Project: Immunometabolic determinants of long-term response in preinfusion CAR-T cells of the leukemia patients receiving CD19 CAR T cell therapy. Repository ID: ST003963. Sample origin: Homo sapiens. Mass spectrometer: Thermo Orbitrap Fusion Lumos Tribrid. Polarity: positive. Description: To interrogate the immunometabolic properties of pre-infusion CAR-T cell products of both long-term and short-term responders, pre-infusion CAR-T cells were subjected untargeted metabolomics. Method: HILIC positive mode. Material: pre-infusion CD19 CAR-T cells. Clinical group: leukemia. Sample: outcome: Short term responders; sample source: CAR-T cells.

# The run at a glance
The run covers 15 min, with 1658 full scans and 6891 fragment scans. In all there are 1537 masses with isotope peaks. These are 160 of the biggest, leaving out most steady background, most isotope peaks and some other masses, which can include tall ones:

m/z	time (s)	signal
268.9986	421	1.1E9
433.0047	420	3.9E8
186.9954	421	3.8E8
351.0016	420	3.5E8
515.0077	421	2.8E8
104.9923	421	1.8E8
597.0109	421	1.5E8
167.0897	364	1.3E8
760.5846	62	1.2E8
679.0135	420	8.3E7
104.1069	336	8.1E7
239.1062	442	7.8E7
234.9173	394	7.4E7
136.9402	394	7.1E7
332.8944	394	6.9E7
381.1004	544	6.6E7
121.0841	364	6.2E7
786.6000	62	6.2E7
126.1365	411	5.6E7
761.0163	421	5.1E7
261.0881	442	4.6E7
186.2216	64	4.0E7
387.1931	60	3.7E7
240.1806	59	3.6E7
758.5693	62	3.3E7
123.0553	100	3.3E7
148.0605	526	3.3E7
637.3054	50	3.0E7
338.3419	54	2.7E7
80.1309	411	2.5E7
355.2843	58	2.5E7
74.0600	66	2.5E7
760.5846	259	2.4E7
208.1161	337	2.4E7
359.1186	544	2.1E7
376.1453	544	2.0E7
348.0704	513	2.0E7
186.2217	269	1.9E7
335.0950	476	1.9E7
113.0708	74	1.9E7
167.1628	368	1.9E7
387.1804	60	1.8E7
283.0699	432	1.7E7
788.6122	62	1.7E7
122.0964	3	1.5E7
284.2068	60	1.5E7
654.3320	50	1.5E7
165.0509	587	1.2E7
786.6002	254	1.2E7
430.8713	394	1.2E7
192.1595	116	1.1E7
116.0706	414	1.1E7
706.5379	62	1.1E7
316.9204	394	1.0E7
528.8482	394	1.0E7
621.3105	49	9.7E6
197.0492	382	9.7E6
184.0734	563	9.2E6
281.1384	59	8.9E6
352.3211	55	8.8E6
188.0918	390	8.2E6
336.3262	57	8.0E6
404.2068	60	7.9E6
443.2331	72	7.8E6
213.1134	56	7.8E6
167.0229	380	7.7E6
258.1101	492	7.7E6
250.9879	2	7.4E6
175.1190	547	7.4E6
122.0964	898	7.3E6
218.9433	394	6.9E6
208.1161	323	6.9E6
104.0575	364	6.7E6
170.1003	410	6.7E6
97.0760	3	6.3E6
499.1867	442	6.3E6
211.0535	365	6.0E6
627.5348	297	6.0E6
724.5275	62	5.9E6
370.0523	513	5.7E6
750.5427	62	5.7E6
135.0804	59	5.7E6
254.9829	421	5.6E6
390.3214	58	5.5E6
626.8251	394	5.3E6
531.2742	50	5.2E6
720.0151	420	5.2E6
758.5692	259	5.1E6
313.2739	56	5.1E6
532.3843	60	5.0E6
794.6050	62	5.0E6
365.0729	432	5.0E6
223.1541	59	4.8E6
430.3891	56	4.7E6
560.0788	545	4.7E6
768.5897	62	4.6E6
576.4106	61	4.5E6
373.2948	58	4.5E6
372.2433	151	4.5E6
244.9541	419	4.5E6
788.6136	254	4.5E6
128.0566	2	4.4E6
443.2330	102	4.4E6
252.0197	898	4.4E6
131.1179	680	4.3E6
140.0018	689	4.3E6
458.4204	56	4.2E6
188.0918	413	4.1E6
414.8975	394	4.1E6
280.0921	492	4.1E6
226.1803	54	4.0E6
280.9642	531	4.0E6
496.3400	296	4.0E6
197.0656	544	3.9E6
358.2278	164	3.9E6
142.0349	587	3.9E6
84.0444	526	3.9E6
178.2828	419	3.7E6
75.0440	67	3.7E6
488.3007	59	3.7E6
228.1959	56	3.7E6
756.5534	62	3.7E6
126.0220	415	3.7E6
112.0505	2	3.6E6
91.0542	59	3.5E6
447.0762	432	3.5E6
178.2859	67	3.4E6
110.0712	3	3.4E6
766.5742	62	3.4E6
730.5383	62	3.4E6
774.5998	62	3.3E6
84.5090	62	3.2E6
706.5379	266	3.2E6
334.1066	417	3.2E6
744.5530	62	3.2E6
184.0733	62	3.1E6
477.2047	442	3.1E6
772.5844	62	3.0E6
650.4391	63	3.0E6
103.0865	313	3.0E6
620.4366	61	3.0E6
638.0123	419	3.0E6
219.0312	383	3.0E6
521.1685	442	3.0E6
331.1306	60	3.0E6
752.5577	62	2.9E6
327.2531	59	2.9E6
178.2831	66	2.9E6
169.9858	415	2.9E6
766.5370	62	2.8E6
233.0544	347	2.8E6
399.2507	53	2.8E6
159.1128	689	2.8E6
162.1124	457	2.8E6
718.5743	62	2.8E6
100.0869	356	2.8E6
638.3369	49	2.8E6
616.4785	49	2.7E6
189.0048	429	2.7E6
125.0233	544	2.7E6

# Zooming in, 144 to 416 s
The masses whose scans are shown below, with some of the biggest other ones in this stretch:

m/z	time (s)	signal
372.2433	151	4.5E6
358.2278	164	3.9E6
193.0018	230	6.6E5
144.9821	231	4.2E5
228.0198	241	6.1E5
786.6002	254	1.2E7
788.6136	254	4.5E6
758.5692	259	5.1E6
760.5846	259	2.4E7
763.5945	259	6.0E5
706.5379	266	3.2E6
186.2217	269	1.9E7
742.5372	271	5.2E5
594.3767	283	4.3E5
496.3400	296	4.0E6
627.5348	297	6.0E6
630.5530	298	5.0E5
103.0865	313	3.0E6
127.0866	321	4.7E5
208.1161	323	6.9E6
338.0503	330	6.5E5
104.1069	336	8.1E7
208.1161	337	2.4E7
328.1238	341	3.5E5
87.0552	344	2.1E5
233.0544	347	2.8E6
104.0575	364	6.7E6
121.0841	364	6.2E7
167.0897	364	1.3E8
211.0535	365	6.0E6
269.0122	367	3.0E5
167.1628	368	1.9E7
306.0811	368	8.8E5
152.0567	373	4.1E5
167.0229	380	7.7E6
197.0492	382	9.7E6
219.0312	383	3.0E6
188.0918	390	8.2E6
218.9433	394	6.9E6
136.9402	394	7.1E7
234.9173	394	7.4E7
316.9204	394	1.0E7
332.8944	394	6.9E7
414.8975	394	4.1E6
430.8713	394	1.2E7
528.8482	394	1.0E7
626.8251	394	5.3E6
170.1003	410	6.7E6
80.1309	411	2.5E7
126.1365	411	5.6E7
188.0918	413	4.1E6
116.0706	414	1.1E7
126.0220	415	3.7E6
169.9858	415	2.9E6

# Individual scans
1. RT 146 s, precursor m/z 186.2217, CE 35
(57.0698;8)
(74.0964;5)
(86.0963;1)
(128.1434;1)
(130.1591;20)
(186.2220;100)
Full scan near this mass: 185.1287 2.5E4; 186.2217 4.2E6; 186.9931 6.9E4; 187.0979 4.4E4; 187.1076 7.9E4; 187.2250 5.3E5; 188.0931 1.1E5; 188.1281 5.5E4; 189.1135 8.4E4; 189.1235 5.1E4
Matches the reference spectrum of Tributylamine. Formula C12H27N, ion [M+H]+, structure CCCCN(CCCC)CCCC. A positional isomer or stereoisomer could give the same spectrum.
Annotated peaks: 57.0698: C4H9+ | 74.0964: C4H12N+ | 86.0963: C5H12N+ | 128.1434: C8H18N+ loss of C4H10 | 130.1591: C8H20N+ loss of C4H8 | 186.2220: C12H28N+ (precursor)

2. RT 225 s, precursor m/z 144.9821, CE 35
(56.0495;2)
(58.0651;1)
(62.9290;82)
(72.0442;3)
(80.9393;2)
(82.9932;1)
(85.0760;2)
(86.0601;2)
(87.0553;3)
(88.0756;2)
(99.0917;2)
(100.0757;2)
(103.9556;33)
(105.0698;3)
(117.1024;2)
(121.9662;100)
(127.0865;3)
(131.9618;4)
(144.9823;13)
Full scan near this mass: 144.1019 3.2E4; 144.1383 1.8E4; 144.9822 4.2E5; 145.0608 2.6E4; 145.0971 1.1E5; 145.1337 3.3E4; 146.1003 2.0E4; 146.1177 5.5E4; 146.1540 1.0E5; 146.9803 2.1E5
Likely inorganic or metal-containing ion. This scan alone may not settle the call. (p = 0.78)

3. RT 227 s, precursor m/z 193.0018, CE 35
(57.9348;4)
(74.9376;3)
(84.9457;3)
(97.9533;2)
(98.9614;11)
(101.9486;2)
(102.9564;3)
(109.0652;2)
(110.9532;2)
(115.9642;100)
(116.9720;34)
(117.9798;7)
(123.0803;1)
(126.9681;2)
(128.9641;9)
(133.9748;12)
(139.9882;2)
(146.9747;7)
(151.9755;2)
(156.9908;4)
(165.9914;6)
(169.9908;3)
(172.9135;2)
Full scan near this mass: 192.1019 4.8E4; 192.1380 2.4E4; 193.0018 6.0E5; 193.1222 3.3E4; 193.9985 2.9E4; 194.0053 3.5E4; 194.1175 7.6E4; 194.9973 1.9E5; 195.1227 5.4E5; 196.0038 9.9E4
Likely inorganic or metal-containing ion. (p = 0.80)

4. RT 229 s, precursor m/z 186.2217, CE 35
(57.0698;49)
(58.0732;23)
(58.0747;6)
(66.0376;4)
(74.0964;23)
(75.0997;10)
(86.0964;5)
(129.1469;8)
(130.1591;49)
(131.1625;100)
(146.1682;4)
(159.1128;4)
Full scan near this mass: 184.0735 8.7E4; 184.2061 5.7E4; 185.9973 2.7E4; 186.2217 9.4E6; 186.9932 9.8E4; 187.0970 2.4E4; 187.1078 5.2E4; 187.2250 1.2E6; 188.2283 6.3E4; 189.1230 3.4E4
The ion is C12H28N+. Some main peaks are unassigned, so the spectrum may be mixed.

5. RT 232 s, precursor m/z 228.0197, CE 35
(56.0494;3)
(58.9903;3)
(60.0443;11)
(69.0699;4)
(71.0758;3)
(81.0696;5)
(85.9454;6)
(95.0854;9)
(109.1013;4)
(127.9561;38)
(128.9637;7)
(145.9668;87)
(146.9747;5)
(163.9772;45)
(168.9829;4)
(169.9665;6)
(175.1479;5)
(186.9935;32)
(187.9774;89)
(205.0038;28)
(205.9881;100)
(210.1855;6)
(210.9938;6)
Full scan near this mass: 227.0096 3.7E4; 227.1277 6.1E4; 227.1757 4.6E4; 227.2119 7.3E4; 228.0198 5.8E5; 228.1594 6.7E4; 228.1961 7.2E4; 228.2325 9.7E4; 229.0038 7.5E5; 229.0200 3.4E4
Likely inorganic or metal-containing ion. This scan alone may not settle the call. (p = 0.78)

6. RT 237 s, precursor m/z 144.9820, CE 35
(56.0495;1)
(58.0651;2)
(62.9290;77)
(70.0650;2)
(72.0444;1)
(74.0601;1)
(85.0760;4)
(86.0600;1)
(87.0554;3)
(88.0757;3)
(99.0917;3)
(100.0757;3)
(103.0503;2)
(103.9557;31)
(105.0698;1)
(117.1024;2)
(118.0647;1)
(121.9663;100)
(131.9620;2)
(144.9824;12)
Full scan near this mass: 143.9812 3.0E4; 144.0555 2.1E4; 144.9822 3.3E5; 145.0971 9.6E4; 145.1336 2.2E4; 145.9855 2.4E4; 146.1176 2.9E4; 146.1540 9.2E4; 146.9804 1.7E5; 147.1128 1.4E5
Likely inorganic or metal-containing ion. This scan alone may not settle the call. (p = 0.78)

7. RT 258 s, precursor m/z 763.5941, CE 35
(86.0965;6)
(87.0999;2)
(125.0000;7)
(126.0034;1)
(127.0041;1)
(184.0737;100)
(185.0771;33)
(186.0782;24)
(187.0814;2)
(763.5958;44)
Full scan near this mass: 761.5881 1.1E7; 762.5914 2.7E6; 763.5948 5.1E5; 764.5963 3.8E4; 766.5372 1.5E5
Tentative composition C41H84N2O8P+. (p = 0.68).
Annotated peaks: 86.0965: C5H12N+ | 125.0000: C2H6O4P+ | 184.0737: C5H15NO4P+ | 763.5958: C41H84N2O8P+ (precursor)

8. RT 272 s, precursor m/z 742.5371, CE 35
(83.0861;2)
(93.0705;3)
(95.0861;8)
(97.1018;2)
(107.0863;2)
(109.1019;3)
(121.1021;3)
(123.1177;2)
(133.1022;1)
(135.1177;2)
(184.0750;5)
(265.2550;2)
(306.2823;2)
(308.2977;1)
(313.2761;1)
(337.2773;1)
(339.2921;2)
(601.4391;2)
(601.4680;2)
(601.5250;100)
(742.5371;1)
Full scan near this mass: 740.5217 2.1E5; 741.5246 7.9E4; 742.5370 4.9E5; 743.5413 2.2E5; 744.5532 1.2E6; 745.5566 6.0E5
The ion is C41H77NO8P+.

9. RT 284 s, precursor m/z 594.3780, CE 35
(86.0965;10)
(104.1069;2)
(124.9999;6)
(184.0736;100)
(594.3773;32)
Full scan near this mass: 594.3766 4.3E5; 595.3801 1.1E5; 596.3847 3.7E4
Probably PC 21:1;O, C29H56NO9P, as [M+H]+. (p = 0.84).
Annotated peaks: 86.0965: C5H12N+ | 124.9999: C2H6O4P+ | 184.0736: C5H15NO4P+ | 594.3773: C29H57NO9P+ (precursor)

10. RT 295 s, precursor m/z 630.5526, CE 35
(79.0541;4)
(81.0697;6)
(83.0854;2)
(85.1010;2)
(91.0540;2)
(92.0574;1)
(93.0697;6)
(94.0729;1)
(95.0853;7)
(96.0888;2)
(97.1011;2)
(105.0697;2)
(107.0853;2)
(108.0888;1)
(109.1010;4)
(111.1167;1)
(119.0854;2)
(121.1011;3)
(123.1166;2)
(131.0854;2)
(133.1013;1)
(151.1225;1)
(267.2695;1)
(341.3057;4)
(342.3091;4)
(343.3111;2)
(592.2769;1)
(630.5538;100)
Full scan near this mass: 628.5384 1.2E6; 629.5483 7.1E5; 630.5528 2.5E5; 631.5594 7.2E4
Small ions: 151.1225 C9H15N2+, 133.1013 C10H13+, 131.0854 C10H11+, 123.1166 C9H15+, 121.1011 C9H13+, 119.0854 C9H11+, 111.1167 C8H15+, 109.1010 C8H13+, 107.0853 C8H11+, 105.0697 C8H9+, 97.1011 C7H13+, 95.0853 C7H11+, 93.0697 C7H9+, 91.0540 C7H7+, 85.1010 C6H13+, 83.0854 C6H11+, 81.0697 C6H9+, 79.0541 C6H7+. Possible markers: 91.0540 (benzyl or tropylium).

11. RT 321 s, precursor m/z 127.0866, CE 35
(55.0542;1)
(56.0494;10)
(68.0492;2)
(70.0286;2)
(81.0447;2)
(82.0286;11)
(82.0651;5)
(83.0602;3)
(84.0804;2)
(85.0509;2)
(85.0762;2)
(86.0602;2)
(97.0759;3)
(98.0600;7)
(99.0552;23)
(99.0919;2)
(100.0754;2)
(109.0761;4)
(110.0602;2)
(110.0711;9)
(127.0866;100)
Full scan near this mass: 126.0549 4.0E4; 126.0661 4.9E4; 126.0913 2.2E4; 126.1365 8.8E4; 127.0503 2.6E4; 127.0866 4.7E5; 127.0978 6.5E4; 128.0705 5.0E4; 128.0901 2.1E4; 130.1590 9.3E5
C6H11N2O+; most likely C6H10N2O as [M+H]+. No structure assigned. (p = 0.71).
Annotated peaks: 55.0542: C4H7+ loss of C2H4N2O | 56.0494: C3H6N+ loss of C3H5NO | 68.0492: C4H6N+ loss of C2H5NO | 70.0286: C3H4NO+ loss of C3H7N | 81.0447: C4H5N2+ loss of C2H6O | 82.0286: C4H4NO+ loss of C2H7N | 82.0651: C5H8N+ loss of CH3NO | 83.0602: C4H7N2+ loss of C2H4O | 84.0804: C5H10N+ loss of HNCO | 85.0762: C4H9N2+ loss of C2H2O | 86.0602: C4H8NO+ loss of C2H3N | 97.0759: C5H9N2+ loss of CH2O | 98.0600: C5H8NO+ loss of CH3N | 99.0552: C4H7N2O+ loss of C2H4 | 99.0919: C5H11N2+ loss of CO | 100.0754: C5H10NO+ loss of HCN | 109.0761: C6H9N2+ loss of H2O | 110.0602: C6H8NO+ loss of NH3 | 127.0866: C6H11N2O+ (precursor)

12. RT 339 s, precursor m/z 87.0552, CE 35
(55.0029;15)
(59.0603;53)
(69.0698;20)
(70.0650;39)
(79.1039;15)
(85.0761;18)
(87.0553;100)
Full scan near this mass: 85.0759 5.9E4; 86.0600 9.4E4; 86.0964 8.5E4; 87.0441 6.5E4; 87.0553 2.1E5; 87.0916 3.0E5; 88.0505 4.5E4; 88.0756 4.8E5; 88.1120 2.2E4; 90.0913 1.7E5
Tentative composition C3H7N2O+. The spectrum may be mixed.

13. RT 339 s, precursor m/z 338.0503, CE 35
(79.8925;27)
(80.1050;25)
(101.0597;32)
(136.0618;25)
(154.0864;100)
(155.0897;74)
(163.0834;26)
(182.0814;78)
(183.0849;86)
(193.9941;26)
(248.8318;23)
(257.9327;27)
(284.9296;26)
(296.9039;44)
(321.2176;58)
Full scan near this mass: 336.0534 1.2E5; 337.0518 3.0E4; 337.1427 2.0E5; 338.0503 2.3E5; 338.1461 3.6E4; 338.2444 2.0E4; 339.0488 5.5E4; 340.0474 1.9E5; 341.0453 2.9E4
Small ions: 154.0864 C8H12NO2+, 136.0618 C5H6N5+, 101.0597 C5H9O2+. Possible markers: 136.0618 (protonated adenine).

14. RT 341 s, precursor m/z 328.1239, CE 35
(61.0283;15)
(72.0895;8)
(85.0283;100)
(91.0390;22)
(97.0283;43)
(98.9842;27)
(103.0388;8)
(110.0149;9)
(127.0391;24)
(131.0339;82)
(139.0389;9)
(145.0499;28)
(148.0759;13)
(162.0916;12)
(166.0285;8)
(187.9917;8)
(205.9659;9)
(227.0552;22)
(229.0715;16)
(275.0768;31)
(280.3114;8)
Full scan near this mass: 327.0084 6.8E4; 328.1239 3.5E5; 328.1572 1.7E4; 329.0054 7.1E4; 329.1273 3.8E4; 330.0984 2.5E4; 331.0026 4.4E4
Tentative composition C11H22NO10+. (p = 0.65).
Annotated peaks: 61.0283: C2H5O2+ | 85.0283: C4H5O2+ | 91.0390: C3H7O3+ | 97.0283: C5H5O2+ | 103.0388: C4H7O3+ | 127.0391: C6H7O3+ | 131.0339: C5H7O4+ | 139.0389: C7H7O3+ | 145.0499: C6H9O4+ | 162.0916: C10H12NO+ | 227.0552: C10H11O6+ | 229.0715: C10H13O6+ | 275.0768: C11H15O8+ loss of 2 H2O + NH3

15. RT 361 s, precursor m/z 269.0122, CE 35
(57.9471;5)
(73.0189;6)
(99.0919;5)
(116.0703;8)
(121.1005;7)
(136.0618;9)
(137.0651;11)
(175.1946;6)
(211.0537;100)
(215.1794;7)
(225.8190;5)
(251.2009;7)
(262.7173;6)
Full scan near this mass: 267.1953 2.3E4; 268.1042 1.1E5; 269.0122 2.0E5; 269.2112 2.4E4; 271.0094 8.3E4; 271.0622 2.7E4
No annotation.

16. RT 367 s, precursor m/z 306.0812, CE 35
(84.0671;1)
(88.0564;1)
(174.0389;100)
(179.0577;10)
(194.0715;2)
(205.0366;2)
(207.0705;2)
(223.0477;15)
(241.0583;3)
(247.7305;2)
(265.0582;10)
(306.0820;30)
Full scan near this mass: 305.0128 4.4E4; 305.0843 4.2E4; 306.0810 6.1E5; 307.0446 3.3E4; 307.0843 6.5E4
C10H13N5NaO5+; most likely C10H13N5O5 as [M+Na]+. No structure assigned. (p = 0.87). Likely class: Purine nucleosides. This ion alone may not settle the call.
Annotated peaks: 174.0389: C5H5N5NaO+ | 306.0820: C10H13N5NaO5+ (precursor)

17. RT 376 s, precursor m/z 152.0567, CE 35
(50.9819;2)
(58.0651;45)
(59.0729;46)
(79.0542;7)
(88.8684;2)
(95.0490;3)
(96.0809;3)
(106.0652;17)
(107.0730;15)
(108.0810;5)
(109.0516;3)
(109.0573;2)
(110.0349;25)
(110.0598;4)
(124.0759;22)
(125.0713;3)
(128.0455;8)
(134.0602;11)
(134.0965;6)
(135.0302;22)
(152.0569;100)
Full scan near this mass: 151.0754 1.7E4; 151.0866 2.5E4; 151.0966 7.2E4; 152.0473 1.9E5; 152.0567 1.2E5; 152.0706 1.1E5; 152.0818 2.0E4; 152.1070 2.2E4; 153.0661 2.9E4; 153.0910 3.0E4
Mass differences fit NH3 to 135.0302. Small ions: 135.0302 C5H3N4O+, 110.0598 C6H8NO+, 110.0349 C4H4N3O+, 106.0652 C7H8N+, 95.0490 C6H7O+, 79.0542 C6H7+, 58.0651 C3H8N+. The spectrum may be mixed.

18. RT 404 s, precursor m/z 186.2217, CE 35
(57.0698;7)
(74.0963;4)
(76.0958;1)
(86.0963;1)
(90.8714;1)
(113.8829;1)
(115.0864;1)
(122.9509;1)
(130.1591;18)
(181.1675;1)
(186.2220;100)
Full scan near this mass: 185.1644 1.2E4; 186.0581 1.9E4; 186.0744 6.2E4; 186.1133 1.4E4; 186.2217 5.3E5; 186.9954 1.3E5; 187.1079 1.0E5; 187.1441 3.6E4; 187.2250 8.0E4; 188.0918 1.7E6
The ion is C12H28N+. (p = 1.00). Likely class: Organonitrogen compounds.
Annotated peaks: 57.0698: C4H9+ | 74.0963: C4H12N+ | 86.0963: C5H12N+ | 130.1591: C8H20N+ loss of C4H8 | 186.2220: C12H28N+ (precursor)

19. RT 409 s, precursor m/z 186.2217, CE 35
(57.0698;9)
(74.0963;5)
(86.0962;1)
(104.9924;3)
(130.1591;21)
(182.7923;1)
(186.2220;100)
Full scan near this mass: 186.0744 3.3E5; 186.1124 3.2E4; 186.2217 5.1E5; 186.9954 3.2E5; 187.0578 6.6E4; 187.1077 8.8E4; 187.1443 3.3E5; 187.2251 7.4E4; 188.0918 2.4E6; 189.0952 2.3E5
The ion is C12H28N+. (p = 1.00). Likely class: Organonitrogen compounds.
Annotated peaks: 57.0698: C4H9+ | 74.0963: C4H12N+ | 86.0962: C5H12N+ | 130.1591: C8H20N+ loss of C4H8 | 186.2220: C12H28N+ (precursor)

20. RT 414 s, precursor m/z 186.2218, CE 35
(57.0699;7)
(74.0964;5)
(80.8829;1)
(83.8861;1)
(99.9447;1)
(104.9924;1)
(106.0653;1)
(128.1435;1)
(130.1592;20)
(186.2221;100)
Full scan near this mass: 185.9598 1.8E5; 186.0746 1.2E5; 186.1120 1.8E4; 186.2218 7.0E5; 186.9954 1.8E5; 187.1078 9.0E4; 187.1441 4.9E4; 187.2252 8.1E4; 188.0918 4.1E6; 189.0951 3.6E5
The ion is C12H28N+. (p = 1.00). Likely class: Organonitrogen compounds.
Annotated peaks: 57.0699: C4H9+ | 74.0964: C4H12N+ | 128.1435: C8H18N+ loss of C4H10 | 130.1592: C8H20N+ loss of C4H8 | 186.2221: C12H28N+ (precursor)

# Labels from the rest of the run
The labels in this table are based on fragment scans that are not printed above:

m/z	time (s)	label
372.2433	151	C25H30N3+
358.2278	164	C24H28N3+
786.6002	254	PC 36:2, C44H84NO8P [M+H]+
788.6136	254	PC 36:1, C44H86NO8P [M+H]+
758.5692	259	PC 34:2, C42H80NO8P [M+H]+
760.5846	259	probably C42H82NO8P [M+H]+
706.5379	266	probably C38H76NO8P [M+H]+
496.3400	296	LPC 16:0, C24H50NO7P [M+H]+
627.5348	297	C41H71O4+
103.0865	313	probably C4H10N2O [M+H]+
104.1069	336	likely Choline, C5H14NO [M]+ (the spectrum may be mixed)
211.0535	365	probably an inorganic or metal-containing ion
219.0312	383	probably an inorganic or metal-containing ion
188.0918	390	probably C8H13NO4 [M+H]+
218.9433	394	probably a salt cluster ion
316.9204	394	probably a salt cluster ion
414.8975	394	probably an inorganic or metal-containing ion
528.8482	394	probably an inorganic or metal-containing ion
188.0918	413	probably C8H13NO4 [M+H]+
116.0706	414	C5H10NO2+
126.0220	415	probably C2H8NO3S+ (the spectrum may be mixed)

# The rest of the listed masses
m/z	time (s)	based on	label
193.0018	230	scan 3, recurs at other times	probably an inorganic or metal-containing ion (perhaps background, or a peak's tail)
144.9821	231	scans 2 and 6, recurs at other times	probably an inorganic or metal-containing ion (perhaps background, or a peak's tail)
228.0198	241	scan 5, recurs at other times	probably an inorganic or metal-containing ion (perhaps background, or a peak's tail)
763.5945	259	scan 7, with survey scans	probably an isotope peak of 760.5846, and not the ion that its scan alone suggests
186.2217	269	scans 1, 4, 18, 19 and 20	putatively Tributylamine, C12H27N [M+H]+, usually a lab contaminant
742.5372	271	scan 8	probably C41H77NO8P+
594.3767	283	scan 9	likely PC 21:1;O, C29H56NO9P [M+H]+
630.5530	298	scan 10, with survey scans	probably an isotope peak of 627.5348
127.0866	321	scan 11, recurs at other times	probably C6H10N2O [M+H]+ (perhaps background, or a peak's tail)
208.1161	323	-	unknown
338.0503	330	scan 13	unknown
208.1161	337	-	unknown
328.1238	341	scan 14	tentatively C11H22NO10+
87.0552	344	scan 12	tentatively C3H7N2O+ (the spectrum may be mixed)
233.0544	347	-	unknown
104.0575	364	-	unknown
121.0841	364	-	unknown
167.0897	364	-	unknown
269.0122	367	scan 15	unknown
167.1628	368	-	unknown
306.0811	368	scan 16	probably C10H13N5O5 [M+Na]+
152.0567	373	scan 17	unknown
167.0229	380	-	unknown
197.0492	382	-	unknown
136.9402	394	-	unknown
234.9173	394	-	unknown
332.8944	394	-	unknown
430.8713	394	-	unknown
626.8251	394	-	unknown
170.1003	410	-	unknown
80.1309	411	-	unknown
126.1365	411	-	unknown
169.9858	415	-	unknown